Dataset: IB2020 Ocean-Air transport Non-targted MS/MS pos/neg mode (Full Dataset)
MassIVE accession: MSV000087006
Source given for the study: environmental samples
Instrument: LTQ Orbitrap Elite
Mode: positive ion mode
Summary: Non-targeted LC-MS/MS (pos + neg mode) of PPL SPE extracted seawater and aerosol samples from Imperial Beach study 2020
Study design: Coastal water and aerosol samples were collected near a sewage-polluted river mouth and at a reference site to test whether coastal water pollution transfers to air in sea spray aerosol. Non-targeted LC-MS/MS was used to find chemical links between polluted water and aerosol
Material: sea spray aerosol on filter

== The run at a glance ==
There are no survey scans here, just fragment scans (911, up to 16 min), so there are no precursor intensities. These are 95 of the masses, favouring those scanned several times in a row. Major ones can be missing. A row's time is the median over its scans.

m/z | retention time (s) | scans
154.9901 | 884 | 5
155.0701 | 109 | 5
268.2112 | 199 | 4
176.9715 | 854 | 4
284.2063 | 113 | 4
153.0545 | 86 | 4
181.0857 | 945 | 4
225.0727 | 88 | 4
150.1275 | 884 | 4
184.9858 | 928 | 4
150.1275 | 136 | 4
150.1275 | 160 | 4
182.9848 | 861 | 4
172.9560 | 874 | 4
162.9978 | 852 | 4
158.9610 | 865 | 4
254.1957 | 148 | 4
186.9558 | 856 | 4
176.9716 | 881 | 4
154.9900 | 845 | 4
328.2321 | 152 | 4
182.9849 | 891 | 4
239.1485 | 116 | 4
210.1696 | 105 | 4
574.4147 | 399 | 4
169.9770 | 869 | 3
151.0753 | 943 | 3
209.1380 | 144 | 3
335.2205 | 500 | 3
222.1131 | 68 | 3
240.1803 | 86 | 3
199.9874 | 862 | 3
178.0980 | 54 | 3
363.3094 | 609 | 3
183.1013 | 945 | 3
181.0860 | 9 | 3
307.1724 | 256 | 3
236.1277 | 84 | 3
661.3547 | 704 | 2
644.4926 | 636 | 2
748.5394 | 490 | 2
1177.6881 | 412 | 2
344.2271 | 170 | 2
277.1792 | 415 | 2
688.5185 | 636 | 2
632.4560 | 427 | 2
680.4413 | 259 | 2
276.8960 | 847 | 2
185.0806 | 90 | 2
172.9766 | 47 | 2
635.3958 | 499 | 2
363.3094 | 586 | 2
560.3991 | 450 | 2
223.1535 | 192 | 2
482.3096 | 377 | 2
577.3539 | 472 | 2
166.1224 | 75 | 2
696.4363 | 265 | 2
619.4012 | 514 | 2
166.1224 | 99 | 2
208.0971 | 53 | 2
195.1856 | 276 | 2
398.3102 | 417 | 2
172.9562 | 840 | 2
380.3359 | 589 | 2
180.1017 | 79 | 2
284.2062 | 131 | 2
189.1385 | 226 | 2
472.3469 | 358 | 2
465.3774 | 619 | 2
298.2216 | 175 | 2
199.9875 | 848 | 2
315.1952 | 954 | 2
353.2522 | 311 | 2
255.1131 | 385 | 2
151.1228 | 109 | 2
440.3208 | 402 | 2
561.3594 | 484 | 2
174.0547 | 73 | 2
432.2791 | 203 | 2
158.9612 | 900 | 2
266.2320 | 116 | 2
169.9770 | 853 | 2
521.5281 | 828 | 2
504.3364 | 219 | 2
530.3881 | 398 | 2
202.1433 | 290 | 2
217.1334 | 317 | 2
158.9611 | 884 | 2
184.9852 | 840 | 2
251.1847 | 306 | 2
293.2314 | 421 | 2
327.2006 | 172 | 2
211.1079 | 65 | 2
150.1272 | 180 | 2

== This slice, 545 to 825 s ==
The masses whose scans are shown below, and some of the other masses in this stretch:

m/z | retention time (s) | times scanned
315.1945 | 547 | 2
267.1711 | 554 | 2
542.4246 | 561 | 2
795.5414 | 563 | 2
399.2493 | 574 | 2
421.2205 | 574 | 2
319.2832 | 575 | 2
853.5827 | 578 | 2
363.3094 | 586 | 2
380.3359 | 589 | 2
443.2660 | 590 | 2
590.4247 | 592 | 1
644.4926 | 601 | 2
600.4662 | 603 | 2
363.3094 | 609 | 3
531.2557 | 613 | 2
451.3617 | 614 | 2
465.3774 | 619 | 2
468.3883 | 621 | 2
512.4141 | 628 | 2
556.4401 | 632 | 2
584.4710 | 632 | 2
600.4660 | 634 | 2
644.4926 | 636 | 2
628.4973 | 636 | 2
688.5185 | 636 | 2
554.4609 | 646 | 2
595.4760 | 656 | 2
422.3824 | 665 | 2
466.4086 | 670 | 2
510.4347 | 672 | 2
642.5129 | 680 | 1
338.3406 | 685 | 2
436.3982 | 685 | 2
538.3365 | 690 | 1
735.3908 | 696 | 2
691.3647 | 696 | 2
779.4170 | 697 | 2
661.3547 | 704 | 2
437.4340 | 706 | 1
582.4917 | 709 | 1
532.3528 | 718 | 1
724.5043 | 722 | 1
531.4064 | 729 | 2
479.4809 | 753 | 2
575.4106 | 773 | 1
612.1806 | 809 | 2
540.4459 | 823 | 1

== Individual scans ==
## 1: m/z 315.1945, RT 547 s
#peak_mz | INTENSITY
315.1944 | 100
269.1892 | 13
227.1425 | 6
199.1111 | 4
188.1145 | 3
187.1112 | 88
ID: 1,4a-dimethyl-9-oxo-7-propan-2-yl-3,4,10,10a-tetrahydro-2H-phenanthrene-1-carboxylic acid, C20H26O3, [M+H]+, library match (level 2). SMILES CC(C)c1ccc2c(c1)C(=O)CC1C(C)(C(=O)O)CCCC21C.
Assigned peaks:
187.1112 C13H15O+
199.1111 C14H15O+
227.1425 C16H19O+
269.1892 C19H25O+
315.1944 precursor

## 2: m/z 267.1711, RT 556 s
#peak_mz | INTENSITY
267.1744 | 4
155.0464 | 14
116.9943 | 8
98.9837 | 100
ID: Tributyl phosphate, CCCCOP(=O)(OCCCC)OCCCC; C12H27O4P, [M+H]+. No standard was run. (p = 0.90). Class: Organic phosphoric acids and derivatives.
Assigned peaks:
98.9837 H4O4P+
155.0464 C4H12O4P+
Ranked candidates for C12H27O4P [M+H]+:
Tributyl phosphate, CCCCOP(=O)(OCCCC)OCCCC: 0.90
other: 0.10

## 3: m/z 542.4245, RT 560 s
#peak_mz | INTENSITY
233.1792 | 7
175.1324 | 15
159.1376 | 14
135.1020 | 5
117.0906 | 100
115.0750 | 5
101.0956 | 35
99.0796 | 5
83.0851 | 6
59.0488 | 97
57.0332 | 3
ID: Ion C27H60NO9+, likely [M+NH4]+ of C27H56O9; structure open. (p = 0.97). Class: Organooxygen compounds.
Assigned peaks:
59.0488 C3H7O+
83.0851 C6H11+
99.0796 C6H11O+
101.0956 C6H13O+
115.0750 C6H11O2+
117.0906 C6H13O2+
135.1020 C6H15O3+
159.1376 C9H19O2+
175.1324 C9H19O3+
Ranked candidates for C27H56O9 [M+NH4]+:
CCCOC(C)COC(C)COC(C)COC(C)COC(C)COC(C)COC(C)COC(C)CO: 0.21
CC(O)COC(C)COC(C)COC(C)COC(C)COC(C)COC(C)COC(C)COC(C)C (in silico): 0.15
other: 0.64

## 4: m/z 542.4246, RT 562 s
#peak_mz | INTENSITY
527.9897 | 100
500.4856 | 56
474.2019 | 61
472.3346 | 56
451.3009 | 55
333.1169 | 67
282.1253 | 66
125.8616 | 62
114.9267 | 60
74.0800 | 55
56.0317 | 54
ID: Composition C27H60NO9+; not identified further. A better scan would help confirm this.

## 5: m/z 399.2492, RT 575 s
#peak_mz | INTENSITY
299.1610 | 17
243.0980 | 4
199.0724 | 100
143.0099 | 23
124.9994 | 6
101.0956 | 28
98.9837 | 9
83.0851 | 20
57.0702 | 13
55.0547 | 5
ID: [M+H]+ of Tri(butoxyethyl)phosphate (C18H39O7P); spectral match. O(CCCC)CCOP(=O)(OCCOCCCC)OCCOCCCC.
Assigned peaks:
57.0702 C4H9+
83.0851 C6H11+
98.9837 H4O4P+
101.0956 C6H13O+
124.9994 C2H6O4P+
143.0099 C2H8O5P+
199.0724 C6H16O5P+
243.0980 C8H20O6P+
299.1610 C12H28O6P+

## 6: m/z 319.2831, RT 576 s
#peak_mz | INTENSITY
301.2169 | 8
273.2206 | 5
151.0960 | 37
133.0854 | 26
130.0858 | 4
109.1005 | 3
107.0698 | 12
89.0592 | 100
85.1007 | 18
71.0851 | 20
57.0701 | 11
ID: Putatively Triethylene Glycol Monododecyl Ether (C18H38O4, [M+H]+): CCCCCCCCCCCCOCCOCCOCCO Branching and double-bond position are not determined by this spectrum.
Assigned peaks:
57.0701 C4H9+
71.0851 C5H11+
85.1007 C6H13+
107.0698 C4H11O3+
151.0960 C6H15O4+

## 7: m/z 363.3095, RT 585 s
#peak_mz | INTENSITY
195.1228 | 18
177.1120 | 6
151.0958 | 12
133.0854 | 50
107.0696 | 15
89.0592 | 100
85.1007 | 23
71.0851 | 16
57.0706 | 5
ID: Composition C20H43O5+; not identified further. (p = 1.00).
Assigned peaks:
57.0706 C4H9+
71.0851 C5H11+
85.1007 C6H13+
107.0696 C4H11O3+
151.0958 C6H15O4+
195.1228 C8H19O5+

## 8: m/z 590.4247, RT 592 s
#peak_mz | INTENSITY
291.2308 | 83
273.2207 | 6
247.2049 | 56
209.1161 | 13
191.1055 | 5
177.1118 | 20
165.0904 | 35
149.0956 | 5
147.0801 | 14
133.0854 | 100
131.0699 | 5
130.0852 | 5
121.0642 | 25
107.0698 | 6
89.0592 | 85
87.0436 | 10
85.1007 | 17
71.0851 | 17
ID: Composition C31H60NO9+; not identified further. (p = 1.00).
Assigned peaks:
71.0851 C5H11+
85.1007 C6H13+
87.0436 C4H7O2+
107.0698 C4H11O3+
121.0642 C8H9O+
131.0699 C6H11O3+
147.0801 C10H11O+
149.0956 C10H13O+
165.0904 C10H13O2+
191.1055 C12H15O2+
209.1161 C12H17O3+
247.2049 C17H27O+
273.2207 C19H29O+
291.2308 C19H31O2+

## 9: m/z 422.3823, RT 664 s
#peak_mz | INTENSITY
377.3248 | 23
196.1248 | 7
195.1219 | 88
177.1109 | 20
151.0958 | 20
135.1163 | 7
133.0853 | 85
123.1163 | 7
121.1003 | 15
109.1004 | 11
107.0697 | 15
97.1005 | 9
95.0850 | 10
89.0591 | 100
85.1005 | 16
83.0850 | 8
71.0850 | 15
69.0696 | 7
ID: Ion C23H52NO5+, likely [M+NH4]+ of C23H48O5; structure open. (p = 0.92).
Assigned peaks:
69.0696 C5H9+
71.0850 C5H11+
83.0850 C6H11+
85.1005 C6H13+
95.0850 C7H11+
97.1005 C7H13+
107.0697 C4H11O3+
109.1004 C8H13+
121.1003 C9H13+
123.1163 C9H15+
135.1163 C10H15+
151.0958 C6H15O4+
195.1219 C8H19O5+
377.3248 C21H45O5+
Ranked candidates for C23H48O5 [M+NH4]+:
2-[2-[2-(2-pentadecoxyethoxy)ethoxy]ethoxy]ethanol, CCCCCCCCCCCCCCCOCCOCCOCCOCCO: 0.42
CCCCCCCCCCCC(C)CCOCCOCCOCCOCCO (in silico): 0.03
other: 0.55

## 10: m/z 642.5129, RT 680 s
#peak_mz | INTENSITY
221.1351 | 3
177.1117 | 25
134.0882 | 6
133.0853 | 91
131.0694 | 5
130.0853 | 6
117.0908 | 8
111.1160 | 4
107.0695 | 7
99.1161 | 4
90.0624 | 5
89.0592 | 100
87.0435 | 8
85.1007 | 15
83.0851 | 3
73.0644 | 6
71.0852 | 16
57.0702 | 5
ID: [M+NH4]+ of C33H68O10; a weak lead is CCCCCCCCCCCCCCCOCCOCCOCCOCCOCCOCCOCCOCCOCCO or something close to it. (p = 0.56).
Assigned peaks:
57.0702 C4H9+
71.0852 C5H11+
73.0644 C4H9O+
85.1007 C6H13+
87.0435 C4H7O2+
89.0592 C4H9O2+
107.0695 C4H11O3+
117.0908 C6H13O2+
131.0694 C6H11O3+
133.0853 C6H13O3+
177.1117 C8H17O4+

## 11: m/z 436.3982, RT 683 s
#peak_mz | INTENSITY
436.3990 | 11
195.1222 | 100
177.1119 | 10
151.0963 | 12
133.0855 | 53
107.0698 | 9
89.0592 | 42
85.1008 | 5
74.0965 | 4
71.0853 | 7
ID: Ion C24H54NO5+, likely [M+NH4]+ of C24H50O5; structure open. (p = 0.95). Class: Organooxygen compounds.
Assigned peaks:
71.0853 C5H11+
85.1008 C6H13+
107.0698 C4H11O3+
151.0963 C6H15O4+
195.1222 C8H19O5+
436.3990 precursor
Ranked candidates for C24H50O5 [M+NH4]+:
2-[2-[2-(2-hexadecoxyethoxy)ethoxy]ethoxy]ethanol, CCCCCCCCCCCCCCCCOCCOCCOCCOCCO: 0.51
other: 0.49

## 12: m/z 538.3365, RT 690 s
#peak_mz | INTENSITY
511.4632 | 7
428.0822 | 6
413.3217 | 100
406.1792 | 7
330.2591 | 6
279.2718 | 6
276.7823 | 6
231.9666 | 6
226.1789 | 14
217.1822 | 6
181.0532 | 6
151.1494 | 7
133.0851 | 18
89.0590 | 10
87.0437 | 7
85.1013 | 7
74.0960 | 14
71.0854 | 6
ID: Tentative composition C29H48NO8+. This spectrum alone may not be enough to confirm it.

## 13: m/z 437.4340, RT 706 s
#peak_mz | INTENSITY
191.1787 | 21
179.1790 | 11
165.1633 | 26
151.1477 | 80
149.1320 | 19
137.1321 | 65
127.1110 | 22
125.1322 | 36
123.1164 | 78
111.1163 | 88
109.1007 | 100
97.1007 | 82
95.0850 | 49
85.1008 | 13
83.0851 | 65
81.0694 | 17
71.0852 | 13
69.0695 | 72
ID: Composition C29H57O2+; not identified further. (p = 0.96).
Assigned peaks:
69.0695 C5H9+
71.0852 C5H11+
81.0694 C6H9+
83.0851 C6H11+
85.1008 C6H13+
95.0850 C7H11+
97.1007 C7H13+
109.1007 C8H13+
111.1163 C8H15+
123.1164 C9H15+
125.1322 C9H17+
127.1110 C8H15O+
137.1321 C10H17+
149.1320 C11H17+
151.1477 C11H19+
165.1633 C12H21+
179.1790 C13H23+
191.1787 C14H23+

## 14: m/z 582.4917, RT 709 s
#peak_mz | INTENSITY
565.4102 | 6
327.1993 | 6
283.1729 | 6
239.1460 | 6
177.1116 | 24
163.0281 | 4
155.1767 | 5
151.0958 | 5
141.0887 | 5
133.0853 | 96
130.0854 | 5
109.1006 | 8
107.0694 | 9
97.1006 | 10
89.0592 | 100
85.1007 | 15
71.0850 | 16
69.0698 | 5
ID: [M+NH4]+ of C31H64O8; a weak lead is CCCCCCCCCCCCCCCCCOCCOCCOCCOCCOCCOCCOCCO or something close to it. (p = 0.56). Class: Organooxygen compounds.
Assigned peaks:
69.0698 C5H9+
71.0850 C5H11+
85.1007 C6H13+
97.1006 C7H13+
107.0694 C4H11O3+
109.1006 C8H13+
151.0958 C6H15O4+
327.1993 C14H31O8+

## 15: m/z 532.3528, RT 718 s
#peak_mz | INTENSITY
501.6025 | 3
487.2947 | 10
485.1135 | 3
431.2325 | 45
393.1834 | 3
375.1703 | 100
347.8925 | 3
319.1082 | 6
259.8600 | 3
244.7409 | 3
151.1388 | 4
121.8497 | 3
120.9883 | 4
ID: Losses from the precursor: C2H7N to 487.2947. Tentative formulas, best first: C31H51NO4P+, score 0.20.

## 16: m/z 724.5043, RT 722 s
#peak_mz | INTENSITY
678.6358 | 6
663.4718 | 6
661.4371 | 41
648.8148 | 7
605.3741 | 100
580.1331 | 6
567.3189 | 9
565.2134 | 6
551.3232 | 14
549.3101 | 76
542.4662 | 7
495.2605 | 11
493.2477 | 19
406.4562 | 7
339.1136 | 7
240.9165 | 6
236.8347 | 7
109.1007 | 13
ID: By mass alone: 109.1007 C8H13+.

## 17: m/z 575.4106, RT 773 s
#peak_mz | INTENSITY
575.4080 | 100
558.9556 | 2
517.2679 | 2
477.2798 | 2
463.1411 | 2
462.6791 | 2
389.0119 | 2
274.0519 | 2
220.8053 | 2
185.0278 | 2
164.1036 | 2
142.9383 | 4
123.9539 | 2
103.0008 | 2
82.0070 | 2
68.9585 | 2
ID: Tentative composition C29H60NaO9+. Another ion of the same compound would help confirm this.

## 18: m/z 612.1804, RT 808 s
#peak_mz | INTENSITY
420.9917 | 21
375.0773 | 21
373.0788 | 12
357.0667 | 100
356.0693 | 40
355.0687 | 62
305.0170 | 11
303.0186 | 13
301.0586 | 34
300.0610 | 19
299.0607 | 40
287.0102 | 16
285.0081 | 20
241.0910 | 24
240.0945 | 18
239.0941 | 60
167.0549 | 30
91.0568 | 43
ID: No annotation.

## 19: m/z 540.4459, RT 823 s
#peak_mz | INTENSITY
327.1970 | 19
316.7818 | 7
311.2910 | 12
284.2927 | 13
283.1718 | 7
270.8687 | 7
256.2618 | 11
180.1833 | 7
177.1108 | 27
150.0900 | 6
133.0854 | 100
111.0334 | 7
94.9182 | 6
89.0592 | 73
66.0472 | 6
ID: [M+NH4]+ of C28H58O8; a weak lead is CCCCCCCCCCCCCCOCCOCCOCCOCCOCCOCCOCCO or something close to it. (p = 0.57). Class: Organooxygen compounds.
Assigned peaks:
150.0900 C9H12NO+
256.2618 C16H34NO+

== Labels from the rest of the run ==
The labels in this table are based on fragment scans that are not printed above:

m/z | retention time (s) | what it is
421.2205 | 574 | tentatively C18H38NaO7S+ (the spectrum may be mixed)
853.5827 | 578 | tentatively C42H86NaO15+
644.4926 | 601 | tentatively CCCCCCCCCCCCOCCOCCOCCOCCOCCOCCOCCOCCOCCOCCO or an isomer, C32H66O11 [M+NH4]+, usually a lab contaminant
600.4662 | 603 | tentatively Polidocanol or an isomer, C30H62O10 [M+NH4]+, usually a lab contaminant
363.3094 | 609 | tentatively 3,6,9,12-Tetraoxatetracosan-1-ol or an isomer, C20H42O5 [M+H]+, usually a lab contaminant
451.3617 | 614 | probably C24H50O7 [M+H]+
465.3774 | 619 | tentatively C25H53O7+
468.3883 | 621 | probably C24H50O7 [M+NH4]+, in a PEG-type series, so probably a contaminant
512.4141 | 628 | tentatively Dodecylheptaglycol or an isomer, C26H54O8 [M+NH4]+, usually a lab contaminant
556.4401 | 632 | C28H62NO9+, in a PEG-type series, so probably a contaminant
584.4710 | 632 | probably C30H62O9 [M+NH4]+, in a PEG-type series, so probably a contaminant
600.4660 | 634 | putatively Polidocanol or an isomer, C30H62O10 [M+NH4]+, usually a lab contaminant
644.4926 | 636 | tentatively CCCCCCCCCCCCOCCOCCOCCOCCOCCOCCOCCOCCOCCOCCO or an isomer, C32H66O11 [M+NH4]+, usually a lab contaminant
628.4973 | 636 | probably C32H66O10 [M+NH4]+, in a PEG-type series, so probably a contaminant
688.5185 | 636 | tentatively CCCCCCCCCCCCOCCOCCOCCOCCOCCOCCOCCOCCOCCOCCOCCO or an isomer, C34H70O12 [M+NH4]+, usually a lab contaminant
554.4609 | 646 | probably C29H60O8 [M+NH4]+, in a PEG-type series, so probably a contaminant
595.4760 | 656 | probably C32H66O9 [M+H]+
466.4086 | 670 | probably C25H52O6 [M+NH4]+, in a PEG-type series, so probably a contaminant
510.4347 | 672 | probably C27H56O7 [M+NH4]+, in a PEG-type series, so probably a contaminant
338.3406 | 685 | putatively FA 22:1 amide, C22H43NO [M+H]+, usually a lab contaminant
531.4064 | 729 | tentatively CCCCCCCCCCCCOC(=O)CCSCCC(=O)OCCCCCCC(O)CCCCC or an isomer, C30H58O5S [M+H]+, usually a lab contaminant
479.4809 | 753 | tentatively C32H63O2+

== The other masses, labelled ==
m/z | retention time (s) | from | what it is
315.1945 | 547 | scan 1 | putatively 1,4a-dimethyl-9-oxo-7-propan-2-yl-3,4,10,10a-tetrahydro-2H-phenanthrene-1-carboxylic acid, C20H26O3 [M+H]+
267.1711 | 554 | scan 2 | Tributyl phosphate, C12H27O4P [M+H]+, usually a lab contaminant
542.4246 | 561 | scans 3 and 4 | probably C27H56O9 [M+NH4]+
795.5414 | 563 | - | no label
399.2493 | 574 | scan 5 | putatively Tri(butoxyethyl)phosphate, C18H39O7P [M+H]+, usually a lab contaminant
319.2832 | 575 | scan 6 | putatively Triethylene Glycol Monododecyl Ether or an isomer, C18H38O4 [M+H]+, usually a lab contaminant
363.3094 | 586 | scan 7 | C20H43O5+
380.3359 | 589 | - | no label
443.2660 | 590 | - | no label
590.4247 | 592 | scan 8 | C31H60NO9+
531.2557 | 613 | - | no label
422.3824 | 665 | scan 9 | probably C23H48O5 [M+NH4]+, in a PEG-type series, so probably a contaminant
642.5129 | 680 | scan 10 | tentatively CCCCCCCCCCCCCCCOCCOCCOCCOCCOCCOCCOCCOCCOCCO or an isomer, C33H68O10 [M+NH4]+, usually a lab contaminant
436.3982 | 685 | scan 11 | probably C24H50O5 [M+NH4]+
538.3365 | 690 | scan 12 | tentatively C29H48NO8+
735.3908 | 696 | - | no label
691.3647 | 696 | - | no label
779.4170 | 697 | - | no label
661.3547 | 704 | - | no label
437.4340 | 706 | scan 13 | C29H57O2+
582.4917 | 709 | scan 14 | tentatively CCCCCCCCCCCCCCCCCOCCOCCOCCOCCOCCOCCOCCO or an isomer, C31H64O8 [M+NH4]+, usually a lab contaminant
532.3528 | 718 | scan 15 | no label
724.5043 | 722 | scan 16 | no label
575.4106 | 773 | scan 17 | tentatively C29H60NaO9+
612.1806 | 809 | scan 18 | no label
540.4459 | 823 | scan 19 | tentatively CCCCCCCCCCCCCCOCCOCCOCCOCCOCCOCCOCCO or an isomer, C28H58O8 [M+NH4]+, usually a lab contaminant